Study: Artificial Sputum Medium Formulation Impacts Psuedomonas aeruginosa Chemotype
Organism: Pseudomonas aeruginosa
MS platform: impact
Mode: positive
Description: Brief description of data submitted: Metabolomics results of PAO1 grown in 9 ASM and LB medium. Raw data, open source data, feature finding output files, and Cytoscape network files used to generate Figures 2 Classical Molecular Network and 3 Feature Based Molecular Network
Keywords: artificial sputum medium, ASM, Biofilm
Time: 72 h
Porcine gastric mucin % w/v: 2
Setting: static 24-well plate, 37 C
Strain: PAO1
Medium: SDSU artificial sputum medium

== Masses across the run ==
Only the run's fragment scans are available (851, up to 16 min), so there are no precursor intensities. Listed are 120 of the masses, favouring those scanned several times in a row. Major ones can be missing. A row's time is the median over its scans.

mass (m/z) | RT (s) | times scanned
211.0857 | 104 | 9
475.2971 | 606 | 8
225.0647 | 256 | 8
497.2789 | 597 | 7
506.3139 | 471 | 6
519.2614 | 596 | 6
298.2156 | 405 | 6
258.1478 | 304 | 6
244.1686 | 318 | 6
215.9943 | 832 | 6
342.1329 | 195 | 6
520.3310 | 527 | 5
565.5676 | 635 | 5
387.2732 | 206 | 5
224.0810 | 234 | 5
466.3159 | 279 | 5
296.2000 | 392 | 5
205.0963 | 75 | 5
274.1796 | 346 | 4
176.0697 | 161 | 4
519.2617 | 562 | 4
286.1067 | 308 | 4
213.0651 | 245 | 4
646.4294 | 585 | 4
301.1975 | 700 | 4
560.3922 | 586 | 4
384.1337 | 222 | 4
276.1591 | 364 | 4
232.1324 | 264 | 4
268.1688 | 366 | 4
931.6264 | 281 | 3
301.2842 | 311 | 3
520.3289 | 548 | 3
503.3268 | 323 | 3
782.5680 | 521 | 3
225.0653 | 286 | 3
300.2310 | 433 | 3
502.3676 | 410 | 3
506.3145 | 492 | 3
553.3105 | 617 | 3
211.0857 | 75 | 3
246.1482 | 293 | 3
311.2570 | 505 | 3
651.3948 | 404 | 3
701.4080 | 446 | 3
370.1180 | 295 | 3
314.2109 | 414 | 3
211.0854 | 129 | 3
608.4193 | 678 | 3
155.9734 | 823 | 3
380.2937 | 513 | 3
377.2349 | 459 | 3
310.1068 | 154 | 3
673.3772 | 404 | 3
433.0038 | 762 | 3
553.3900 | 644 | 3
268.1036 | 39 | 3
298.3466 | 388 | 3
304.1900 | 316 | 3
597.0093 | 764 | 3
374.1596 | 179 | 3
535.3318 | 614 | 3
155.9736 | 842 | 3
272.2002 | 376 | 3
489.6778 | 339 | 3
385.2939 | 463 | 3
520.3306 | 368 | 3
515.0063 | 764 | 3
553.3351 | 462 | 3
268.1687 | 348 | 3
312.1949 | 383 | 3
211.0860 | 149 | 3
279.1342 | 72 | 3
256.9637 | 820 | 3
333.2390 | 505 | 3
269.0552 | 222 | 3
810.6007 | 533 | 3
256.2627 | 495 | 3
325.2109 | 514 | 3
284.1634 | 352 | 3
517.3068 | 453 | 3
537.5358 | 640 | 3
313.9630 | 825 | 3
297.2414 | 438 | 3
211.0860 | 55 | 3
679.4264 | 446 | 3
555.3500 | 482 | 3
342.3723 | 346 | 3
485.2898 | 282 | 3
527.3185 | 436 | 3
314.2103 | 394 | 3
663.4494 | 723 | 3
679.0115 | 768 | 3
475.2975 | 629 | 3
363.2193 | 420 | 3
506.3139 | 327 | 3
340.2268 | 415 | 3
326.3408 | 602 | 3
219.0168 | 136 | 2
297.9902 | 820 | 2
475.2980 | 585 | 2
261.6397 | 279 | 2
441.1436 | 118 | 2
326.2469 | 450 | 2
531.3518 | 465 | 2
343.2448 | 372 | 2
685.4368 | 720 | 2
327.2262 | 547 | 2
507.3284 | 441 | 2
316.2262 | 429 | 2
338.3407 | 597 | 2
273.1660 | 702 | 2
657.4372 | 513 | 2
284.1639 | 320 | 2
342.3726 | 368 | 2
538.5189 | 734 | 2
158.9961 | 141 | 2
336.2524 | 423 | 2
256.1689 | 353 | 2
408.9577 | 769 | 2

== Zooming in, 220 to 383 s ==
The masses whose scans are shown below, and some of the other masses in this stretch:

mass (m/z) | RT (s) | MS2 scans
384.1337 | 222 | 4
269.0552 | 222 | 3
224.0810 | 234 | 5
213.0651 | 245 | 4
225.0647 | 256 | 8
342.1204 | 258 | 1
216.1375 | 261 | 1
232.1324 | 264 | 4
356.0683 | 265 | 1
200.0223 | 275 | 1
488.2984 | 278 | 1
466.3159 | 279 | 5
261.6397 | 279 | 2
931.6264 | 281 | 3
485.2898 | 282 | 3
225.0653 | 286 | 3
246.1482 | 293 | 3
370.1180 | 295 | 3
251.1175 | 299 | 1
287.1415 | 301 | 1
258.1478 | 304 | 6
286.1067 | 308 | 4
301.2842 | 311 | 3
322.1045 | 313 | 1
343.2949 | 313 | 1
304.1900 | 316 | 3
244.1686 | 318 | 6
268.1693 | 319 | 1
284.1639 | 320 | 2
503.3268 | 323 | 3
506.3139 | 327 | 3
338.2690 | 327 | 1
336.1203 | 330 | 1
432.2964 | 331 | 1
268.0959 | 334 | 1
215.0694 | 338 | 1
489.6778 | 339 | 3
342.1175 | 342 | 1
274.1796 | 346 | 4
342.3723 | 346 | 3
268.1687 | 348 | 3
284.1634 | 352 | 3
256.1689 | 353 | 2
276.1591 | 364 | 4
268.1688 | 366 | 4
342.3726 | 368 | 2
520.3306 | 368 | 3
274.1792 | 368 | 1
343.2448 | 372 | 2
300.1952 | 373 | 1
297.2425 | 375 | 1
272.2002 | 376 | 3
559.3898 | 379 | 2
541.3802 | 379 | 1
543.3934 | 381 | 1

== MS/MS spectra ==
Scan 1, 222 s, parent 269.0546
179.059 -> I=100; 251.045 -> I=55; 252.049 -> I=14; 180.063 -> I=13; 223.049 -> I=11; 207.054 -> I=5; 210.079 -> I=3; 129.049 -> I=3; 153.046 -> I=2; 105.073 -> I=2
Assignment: Likely Phenazine-1,6-dicarboxylic acid, O=C(O)c1cccc2nc3c(C(=O)O)cccc3nc12 (C14H8N2O4, [M+H]+). (p = 0.78).
Peak assignments: 179.059: C12H7N2+ (C2H2O4 lost); 207.054: C13H7N2O+ (CH2O3 lost); 223.049: C13H7N2O2+ (CH2O2 lost)
Candidates for C14H8N2O4 [M+H]+, with the chance of each: 0.78 Phenazine-1,6-dicarboxylic acid, O=C(O)c1cccc2nc3c(C(=O)O)cccc3nc12; 0.22 not listed

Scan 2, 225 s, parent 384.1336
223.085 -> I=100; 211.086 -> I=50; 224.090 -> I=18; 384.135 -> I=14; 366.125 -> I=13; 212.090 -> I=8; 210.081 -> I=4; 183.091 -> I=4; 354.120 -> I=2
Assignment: Best ion formula, uncertain: C23H18N3O3+. A better scan would help confirm this. (p = 0.66).
Peak assignments: 211.086: C13H11N2O+; 223.085: C14H11N2O+; 384.135: precursor

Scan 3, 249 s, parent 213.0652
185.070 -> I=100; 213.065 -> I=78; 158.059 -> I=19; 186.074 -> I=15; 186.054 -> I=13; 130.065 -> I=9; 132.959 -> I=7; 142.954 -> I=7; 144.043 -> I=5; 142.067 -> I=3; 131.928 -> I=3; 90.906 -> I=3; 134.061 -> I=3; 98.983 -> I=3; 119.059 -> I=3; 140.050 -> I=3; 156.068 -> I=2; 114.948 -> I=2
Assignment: Likely 2-Amino-3H-phenoxazin-3-one, Nc1cc2nc3ccccc3oc-2cc1=O (C12H8N2O2, [M+H]+). (p = 0.87). Likely class: Benzoxazines.
Peak assignments: 130.065: C9H8N+ (C3HNO2 lost); 144.043: C9H6NO+ (C3H3NO lost); 158.059: C10H8NO+ (C2HNO lost); 185.070: C11H9N2O+ (CO lost); 186.054: C11H8NO2+ (HCN lost); 213.065: precursor
Candidates for C12H8N2O2 [M+H]+, with the chance of each: 0.87 2-Amino-3H-phenoxazin-3-one, Nc1cc2nc3ccccc3oc-2cc1=O; 0.13 not listed

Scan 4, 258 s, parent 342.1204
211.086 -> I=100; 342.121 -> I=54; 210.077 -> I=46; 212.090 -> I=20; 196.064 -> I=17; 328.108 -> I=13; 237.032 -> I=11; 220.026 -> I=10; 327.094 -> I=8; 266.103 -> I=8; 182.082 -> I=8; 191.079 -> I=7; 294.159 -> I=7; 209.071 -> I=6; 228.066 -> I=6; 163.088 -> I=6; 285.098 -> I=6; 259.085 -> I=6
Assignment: Precursor loses C5H8O4 to 210.077, C6H10O4 to 196.064. No confident formula. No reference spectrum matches.

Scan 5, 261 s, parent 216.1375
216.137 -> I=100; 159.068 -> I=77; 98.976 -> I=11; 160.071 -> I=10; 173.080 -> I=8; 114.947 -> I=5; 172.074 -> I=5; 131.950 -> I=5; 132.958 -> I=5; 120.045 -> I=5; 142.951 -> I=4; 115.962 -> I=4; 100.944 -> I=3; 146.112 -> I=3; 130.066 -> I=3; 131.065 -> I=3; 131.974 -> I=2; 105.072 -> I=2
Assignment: Composition C14H18NO+; not identified further. A better scan would help confirm this.

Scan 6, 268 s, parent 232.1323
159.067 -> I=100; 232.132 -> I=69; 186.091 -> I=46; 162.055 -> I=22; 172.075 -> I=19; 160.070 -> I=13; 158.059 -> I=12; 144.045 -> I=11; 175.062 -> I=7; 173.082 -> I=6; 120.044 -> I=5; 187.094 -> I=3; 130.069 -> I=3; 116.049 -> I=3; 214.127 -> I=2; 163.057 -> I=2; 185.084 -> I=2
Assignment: [M+H]+ of C14H17NO2; best candidate, uncertain: 1-hydroxy-2-pentylquinolin-4-one, CCCCCc1cc(=O)c2ccccc2n1O. (p = 0.59). Likely class: Quinolines and derivatives.
Peak assignments: 120.044: C7H6NO+; 144.045: C9H6NO+ (C5H12O lost); 158.059: C10H8NO+ (C4H10O lost); 159.067: C10H9NO+•; 162.055: C9H8NO2+ (C5H10 lost); 172.075: C11H10NO+ (C3H8O lost); 186.091: C12H12NO+ (C2H6O lost); 232.132: precursor
Candidates for C14H17NO2 [M+H]+, with the chance of each: 0.59 1-hydroxy-2-pentylquinolin-4-one, CCCCCc1cc(=O)c2ccccc2n1O; 0.41 not listed

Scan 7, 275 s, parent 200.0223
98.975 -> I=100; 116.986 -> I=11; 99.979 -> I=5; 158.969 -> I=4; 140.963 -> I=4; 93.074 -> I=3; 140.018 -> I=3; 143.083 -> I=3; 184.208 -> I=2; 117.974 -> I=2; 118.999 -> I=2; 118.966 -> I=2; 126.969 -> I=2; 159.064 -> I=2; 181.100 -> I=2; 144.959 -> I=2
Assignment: Reads as inorganic or metal-containing ion. (p = 0.80)

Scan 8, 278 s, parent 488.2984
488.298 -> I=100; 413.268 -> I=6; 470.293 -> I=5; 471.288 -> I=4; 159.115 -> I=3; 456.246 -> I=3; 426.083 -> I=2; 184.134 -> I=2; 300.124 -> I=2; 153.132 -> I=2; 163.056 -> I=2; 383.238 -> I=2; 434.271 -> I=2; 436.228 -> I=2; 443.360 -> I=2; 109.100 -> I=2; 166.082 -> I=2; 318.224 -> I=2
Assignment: Composition C26H43NNaO6+; not identified further. A better scan would help confirm this.

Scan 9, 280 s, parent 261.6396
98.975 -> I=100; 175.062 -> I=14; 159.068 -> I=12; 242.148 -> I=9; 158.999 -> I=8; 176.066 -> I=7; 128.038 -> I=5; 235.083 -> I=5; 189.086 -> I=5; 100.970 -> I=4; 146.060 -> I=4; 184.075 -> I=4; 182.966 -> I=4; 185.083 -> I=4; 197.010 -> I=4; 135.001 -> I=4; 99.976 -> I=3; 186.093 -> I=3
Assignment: Reads as inorganic or metal-containing ion. A better scan would help confirm this. (p = 0.78)

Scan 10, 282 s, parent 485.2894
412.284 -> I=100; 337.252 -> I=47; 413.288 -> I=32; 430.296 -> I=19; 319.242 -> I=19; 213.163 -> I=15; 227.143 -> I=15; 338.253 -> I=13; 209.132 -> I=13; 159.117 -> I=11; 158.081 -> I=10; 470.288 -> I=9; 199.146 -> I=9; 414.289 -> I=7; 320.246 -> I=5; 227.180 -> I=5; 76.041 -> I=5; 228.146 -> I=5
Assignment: Small ions: 159.117 C12H15+, 158.081 C7H12NO3+. No confident formula. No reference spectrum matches.

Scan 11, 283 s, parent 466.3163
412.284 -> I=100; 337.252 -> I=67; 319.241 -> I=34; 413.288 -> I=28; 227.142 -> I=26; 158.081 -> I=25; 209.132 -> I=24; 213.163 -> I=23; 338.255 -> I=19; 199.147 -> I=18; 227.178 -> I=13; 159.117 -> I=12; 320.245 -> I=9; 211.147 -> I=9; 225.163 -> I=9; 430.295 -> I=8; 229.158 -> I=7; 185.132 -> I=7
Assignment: Putatively glycocholic acid (C26H43NO6, [M+H]+): CC(CCC(=O)NCC(=O)O)C1CCC2C3C(O)CC4CC(O)CCC4(C)C3CC(O)C12C. Belongs to Lipids and lipid-like molecules / Steroids and steroid derivatives.
Peak assignments: 158.081: C7H12NO3+; 159.117: C12H15+; 185.132: C14H17+; 199.147: C15H19+; 209.132: C16H17+; 211.147: C16H19+; 213.163: C16H21+; 225.163: C17H21+; 227.142: C16H19O+; 227.178: C17H23+; 319.241: C24H31+; 337.252: C24H33O+; 412.284: C26H38NO3+ (3 H2O lost); 430.295: C26H40NO4+ (2 H2O lost)

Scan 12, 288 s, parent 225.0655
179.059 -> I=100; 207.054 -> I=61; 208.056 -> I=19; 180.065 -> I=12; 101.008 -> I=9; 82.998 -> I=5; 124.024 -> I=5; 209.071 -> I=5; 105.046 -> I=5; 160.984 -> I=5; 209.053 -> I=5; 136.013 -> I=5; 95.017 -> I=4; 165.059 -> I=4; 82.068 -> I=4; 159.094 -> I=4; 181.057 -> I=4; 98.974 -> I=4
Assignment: Tentatively phenazine-1-carboxylic acid, O=C(O)c1cccc2nc3ccccc3nc12 or a related isomer (C13H8N2O2, [M+H]+). A better scan would help confirm this. (p = 0.54).
Peak assignments: 179.059: C12H7N2+ (CH2O2 lost); 207.054: C13H7N2O+ (H2O lost)
Candidates for C13H8N2O2 [M+H]+, with the chance of each: 0.45 phenazine-1-carboxylic acid, O=C(O)c1cccc2nc3ccccc3nc12; 0.55 not listed

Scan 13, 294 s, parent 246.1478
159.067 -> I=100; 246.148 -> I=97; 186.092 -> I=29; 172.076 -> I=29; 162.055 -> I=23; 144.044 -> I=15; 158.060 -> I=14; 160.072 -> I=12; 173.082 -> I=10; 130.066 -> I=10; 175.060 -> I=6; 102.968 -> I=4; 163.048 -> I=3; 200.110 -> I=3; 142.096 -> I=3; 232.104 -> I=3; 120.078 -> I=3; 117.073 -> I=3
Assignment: Best ion formula, uncertain: C15H20NO2+. A better scan would help confirm this. (p = 0.89).
Peak assignments: 130.066: C9H8N+; 144.044: C9H6NO+; 158.060: C10H8NO+ (C5H12O lost); 159.067: C10H9NO+•; 172.076: C11H10NO+ (C4H10O lost); 246.148: precursor
Candidates for C15H19NO2 [M+H]+, with the chance of each: 0.10 2-(4-ethoxybutyl)-1H-quinolin-4-one, CCOCCCCc1cc(=O)c2ccccc2[nH]1; 0.09 2-hexyl-1-hydroxyquinolin-4-one, CCCCCCc1cc(=O)c2ccccc2n1O; 0.81 not listed

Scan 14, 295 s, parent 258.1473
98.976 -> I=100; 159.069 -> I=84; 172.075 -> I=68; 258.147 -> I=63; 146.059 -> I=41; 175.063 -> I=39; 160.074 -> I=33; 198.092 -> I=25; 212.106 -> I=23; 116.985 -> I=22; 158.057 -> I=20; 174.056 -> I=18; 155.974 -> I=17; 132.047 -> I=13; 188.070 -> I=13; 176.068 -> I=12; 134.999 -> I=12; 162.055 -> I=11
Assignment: Best ion formula, uncertain: C16H20NO2+. A better scan would help confirm this.

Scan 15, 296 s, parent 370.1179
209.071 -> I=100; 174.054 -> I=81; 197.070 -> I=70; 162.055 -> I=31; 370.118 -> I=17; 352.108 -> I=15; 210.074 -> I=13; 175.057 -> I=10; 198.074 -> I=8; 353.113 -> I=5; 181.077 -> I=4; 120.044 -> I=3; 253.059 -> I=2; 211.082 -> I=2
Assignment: Precursor loses H2O to 352.108. No confident formula. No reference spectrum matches.

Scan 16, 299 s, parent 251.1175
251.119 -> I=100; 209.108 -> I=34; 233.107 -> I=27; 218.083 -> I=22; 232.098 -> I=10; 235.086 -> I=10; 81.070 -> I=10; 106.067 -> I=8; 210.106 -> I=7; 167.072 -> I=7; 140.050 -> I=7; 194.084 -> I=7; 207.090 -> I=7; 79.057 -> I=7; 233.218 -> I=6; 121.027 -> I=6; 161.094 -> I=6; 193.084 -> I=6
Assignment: Best ion formula, uncertain: C16H15N2O+.

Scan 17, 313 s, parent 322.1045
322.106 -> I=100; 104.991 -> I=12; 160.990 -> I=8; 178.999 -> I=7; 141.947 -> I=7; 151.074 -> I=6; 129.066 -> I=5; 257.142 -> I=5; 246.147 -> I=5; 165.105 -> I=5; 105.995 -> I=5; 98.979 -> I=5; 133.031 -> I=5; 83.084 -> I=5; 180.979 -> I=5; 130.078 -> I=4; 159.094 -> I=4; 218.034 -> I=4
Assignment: Best ion formula, uncertain: C17H17NNaO4+. Another ion of the same compound would help confirm this.

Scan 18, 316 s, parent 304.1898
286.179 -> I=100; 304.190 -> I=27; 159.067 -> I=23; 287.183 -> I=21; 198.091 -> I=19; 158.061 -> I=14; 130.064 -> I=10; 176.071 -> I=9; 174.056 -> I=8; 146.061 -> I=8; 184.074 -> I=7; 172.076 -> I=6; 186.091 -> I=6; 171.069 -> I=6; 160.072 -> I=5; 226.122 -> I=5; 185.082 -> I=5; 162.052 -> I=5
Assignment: Best ion formula, uncertain: C18H26NO3+. A better scan would help confirm this. (p = 0.90).
Peak assignments: 130.064: C9H8N+; 159.067: C10H9NO+•; 176.071: C10H10NO2+; 186.091: C12H12NO+; 226.122: C15H16NO+; 286.179: C18H24NO2+ (H2O lost); 304.190: precursor

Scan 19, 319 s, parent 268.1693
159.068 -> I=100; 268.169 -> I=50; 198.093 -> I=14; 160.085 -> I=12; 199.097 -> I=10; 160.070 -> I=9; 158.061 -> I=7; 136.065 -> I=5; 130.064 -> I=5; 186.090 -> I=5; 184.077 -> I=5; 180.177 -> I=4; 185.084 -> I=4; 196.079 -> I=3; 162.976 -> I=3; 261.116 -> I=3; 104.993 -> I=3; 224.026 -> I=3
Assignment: Likely formula C18H21NO ([M+H]+, ion C18H22NO+). A better scan would help confirm this. (p = 0.76).
Peak assignments: 130.064: C9H8N+; 159.068: C10H9NO+•; 186.090: C12H12NO+ (C6H10 lost); 268.169: precursor
Candidates for C18H21NO [M+H]+, with the chance of each: 0.09 CCCCCC=CC=Cc1cc(=O)c2ccccc2[nH]1 (in silico); 0.04 CCCCC=C1CC1c1[nH]c2ccccc2c(=O)c1C; 0.87 not listed

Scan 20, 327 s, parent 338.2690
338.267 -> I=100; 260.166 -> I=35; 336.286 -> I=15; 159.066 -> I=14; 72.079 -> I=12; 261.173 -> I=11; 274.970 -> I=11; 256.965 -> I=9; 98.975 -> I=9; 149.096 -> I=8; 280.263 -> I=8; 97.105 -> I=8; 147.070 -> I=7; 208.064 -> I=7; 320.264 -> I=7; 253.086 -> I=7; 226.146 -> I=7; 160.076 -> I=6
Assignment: Best ion formula, uncertain: C20H36NO3+.

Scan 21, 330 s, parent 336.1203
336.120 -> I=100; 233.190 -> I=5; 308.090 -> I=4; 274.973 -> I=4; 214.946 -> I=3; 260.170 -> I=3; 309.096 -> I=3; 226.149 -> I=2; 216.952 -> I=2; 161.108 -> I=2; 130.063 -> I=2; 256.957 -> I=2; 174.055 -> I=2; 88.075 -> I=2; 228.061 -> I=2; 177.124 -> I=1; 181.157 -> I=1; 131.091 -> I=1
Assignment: Best ion formula, uncertain: C18H19NNaO4+. A better scan would help confirm this.

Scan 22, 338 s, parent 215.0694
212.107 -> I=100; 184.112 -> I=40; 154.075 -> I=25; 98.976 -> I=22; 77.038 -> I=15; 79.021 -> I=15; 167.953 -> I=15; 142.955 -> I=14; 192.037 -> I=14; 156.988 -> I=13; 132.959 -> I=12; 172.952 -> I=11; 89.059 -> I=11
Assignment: Small ions: 89.059 C4H9O2+, 77.038 C6H5+. No confident formula. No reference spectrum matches.

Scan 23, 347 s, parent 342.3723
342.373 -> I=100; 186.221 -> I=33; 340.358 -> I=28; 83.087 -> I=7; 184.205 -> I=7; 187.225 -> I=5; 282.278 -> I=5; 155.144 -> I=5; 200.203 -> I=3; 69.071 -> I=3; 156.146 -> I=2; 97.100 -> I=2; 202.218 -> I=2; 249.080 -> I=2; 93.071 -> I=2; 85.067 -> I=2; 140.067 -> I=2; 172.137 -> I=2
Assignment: Best ion formula, uncertain: C22H48NO+. A better scan would help confirm this.

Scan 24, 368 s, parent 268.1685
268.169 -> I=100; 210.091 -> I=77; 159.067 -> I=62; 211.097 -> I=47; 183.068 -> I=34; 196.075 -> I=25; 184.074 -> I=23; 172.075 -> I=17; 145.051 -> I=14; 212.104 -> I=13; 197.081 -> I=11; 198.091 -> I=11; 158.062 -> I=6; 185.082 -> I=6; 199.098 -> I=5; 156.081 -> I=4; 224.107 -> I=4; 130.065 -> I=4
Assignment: Likely formula C18H21NO ([M+H]+, ion C18H22NO+). (p = 0.86). Likely class: Quinolines and derivatives.
Peak assignments: 130.065: C9H8N+; 145.051: C9H7NO+•; 156.081: C11H10N+; 159.067: C10H9NO+•; 172.075: C11H10NO+ (C7H12 lost); 183.068: C12H9NO+•; 196.075: C13H10NO+ (C5H12 lost); 198.091: C13H12NO+ (C5H10 lost); 210.091: C14H12NO+ (C4H10 lost); 224.107: C15H14NO+ (C3H8 lost)
Candidates for C18H21NO [M+H]+, with the chance of each: 0.11 CCCCCC=CC=Cc1cc(=O)c2ccccc2[nH]1 (in silico); 0.05 CCCCC=C1CC1c1[nH]c2ccccc2c(=O)c1C; 0.84 not listed

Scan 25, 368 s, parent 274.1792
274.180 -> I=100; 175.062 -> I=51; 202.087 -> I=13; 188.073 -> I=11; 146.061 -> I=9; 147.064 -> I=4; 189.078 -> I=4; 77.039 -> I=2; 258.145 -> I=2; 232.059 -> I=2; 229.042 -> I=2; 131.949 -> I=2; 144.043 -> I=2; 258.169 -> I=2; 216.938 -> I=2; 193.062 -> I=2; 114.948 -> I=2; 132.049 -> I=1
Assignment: Likely formula C17H23NO2 ([M+H]+, ion C17H24NO2+). A better scan would help confirm this. (p = 0.72).
Peak assignments: 175.062: C10H9NO2+•; 202.087: C12H12NO2+ (C5H12 lost); 274.180: precursor
Candidates for C17H23NO2 [M+H]+, with the chance of each: 0.10 1-hydroxy-2-octylquinolin-4-one, CCCCCCCCc1cc(=O)c2ccccc2n1O; 0.08 2-heptyl-1-methoxy-4(1H)-quinolinone, CCCCCCCc1cc(=O)c2ccccc2n1OC; 0.04 3-hydroxy-2-octyl-1H-quinolin-4-one, CCCCCCCCc1nc2ccccc2c(O)c1O (in silico); 0.78 not listed

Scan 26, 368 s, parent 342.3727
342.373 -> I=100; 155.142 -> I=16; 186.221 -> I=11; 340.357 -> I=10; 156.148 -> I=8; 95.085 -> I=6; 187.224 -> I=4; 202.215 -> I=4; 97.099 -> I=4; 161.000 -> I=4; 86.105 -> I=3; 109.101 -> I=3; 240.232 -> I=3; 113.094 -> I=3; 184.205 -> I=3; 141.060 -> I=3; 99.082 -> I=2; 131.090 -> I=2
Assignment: Best ion formula, uncertain: C22H48NO+. A better scan would help confirm this.

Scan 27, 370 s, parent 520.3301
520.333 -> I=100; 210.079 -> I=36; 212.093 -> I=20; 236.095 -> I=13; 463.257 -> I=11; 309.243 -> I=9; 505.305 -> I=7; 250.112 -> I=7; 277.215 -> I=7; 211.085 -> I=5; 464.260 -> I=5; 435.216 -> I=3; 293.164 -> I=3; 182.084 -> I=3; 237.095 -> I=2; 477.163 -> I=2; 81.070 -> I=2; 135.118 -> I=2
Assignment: Small ions: 81.070 C6H9+. No confident formula. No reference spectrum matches.

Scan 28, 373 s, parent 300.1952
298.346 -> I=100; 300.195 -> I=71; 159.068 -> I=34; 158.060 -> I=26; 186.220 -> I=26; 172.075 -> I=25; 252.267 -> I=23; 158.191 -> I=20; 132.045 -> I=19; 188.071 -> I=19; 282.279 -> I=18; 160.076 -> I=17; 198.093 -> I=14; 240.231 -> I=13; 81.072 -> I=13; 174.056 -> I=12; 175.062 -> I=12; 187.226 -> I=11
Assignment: Composition C19H26NO2+; not identified further.

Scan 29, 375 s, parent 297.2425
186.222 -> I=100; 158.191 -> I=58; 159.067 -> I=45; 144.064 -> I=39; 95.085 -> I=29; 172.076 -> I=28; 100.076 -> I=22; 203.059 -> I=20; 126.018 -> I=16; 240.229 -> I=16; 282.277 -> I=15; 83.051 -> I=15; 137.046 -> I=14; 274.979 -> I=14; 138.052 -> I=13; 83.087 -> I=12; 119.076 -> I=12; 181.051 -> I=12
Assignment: Best ion formula, uncertain: C18H33O3+. A better scan would help confirm this. Much of the strong signal is not assigned to this ion.

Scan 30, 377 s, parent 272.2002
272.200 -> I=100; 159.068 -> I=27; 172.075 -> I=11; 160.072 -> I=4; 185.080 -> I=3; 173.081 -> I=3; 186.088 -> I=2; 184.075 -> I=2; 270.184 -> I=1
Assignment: [M+H]+ of C18H25NO; probably 2-Nonylquinolin-4(1h)-One, CCCCCCCCCc1cc(=O)c2ccccc2[nH]1 or a near isomer. (p = 0.83).
Peak assignments: 159.068: C10H9NO+•; 172.075: C11H10NO+; 272.200: precursor
Candidates for C18H25NO [M+H]+, with the chance of each: 0.33 2-Nonylquinolin-4(1h)-One, CCCCCCCCCc1cc(=O)c2ccccc2[nH]1; 0.04 3-methyl-2-octyl-1H-quinolin-4-one, CCCCCCCCc1[nH]c2ccccc2c(=O)c1C; 0.63 not listed

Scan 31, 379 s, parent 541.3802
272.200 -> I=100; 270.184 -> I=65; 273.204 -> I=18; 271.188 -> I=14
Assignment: Ranked ion formulas (unconfirmed): C29H53N2O7+ 0.14. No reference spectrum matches.

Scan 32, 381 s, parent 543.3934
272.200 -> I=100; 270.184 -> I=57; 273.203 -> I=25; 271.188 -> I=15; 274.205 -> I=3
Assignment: Comes out with scan 30, and the two masses fit one molecule, C18H25NO, as [M+H]+ there and [2M+H]+ here. That would make the ion C36H51N2O2+.
Peak assignments: 270.184: C18H24NO+; 272.200: C18H26NO+

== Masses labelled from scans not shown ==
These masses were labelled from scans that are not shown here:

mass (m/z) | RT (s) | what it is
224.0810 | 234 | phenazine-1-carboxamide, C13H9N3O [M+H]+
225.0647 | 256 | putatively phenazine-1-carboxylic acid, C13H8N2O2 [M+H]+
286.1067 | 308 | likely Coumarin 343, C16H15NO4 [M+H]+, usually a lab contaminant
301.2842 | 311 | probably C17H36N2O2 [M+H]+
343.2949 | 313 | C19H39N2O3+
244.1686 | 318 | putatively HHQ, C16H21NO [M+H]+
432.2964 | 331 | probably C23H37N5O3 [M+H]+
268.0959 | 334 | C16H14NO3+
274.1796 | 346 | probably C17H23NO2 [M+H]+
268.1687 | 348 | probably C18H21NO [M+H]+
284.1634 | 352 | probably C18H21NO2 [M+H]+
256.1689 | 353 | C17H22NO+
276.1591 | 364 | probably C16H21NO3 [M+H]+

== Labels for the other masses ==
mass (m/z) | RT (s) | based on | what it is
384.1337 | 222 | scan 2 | tentatively C23H18N3O3+
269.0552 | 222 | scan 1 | likely Phenazine-1,6-dicarboxylic acid, C14H8N2O4 [M+H]+
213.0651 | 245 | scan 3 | likely 2-Amino-3H-phenoxazin-3-one, C12H8N2O2 [M+H]+
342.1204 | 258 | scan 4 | unknown
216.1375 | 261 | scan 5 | probably C14H18NO+
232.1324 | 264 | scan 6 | tentatively 1-hydroxy-2-pentylquinolin-4-one, C14H17NO2 [M+H]+
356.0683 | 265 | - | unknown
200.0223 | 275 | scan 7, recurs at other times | probably an inorganic or metal-containing ion (perhaps background, or a peak's tail)
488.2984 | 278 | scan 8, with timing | probably [M+Na]+ of the molecule that gives 466.3159 (putatively glycocholic acid)
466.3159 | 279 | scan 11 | putatively glycocholic acid, C26H43NO6 [M+H]+
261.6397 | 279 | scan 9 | probably an inorganic or metal-containing ion
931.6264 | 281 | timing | probably [2M+H]+ of the molecule that gives 466.3159 (putatively glycocholic acid)
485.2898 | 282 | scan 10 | unknown
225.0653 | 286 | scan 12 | tentatively phenazine-1-carboxylic acid or an isomer, C13H8N2O2 [M+H]+
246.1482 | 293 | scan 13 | tentatively C15H20NO2+
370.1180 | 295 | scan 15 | unknown
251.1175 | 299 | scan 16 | tentatively C16H15N2O+
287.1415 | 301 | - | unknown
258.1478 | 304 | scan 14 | tentatively C16H20NO2+
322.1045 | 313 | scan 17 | tentatively C17H17NNaO4+
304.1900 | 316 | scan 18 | tentatively C18H26NO3+
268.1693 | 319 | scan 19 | probably C18H21NO [M+H]+
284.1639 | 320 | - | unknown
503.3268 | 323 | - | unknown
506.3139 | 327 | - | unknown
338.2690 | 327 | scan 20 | tentatively C20H36NO3+
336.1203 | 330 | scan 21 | tentatively C18H19NNaO4+
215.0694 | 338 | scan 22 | unknown
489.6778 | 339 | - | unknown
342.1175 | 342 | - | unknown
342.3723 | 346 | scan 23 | tentatively C22H48NO+
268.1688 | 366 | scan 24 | probably C18H21NO [M+H]+
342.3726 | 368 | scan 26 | tentatively C22H48NO+
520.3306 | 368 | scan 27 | unknown
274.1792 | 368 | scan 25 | probably C17H23NO2 [M+H]+
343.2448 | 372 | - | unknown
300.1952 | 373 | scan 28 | probably C19H26NO2+
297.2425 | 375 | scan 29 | tentatively C18H33O3+ (the spectrum may be mixed)
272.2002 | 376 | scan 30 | likely 2-Nonylquinolin-4(1h)-One or an isomer, C18H25NO [M+H]+
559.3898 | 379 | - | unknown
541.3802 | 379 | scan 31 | unknown
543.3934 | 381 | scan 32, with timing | probably [2M+H]+ of the molecule that gives 272.2002 (likely 2-Nonylquinolin-4(1h)-One or an isomer)

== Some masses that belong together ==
- At 279 s, 3 masses probably come from one molecule, putatively glycocholic acid (C26H43NO6): 466.3159 [M+H]+, 488.2984 [M+Na]+ and 931.6264 [2M+H]+.
- At 376 s, 2 masses probably come from one molecule, likely 2-Nonylquinolin-4(1h)-One or an isomer (C18H25NO): 272.2002 [M+H]+ and 543.3934 [2M+H]+.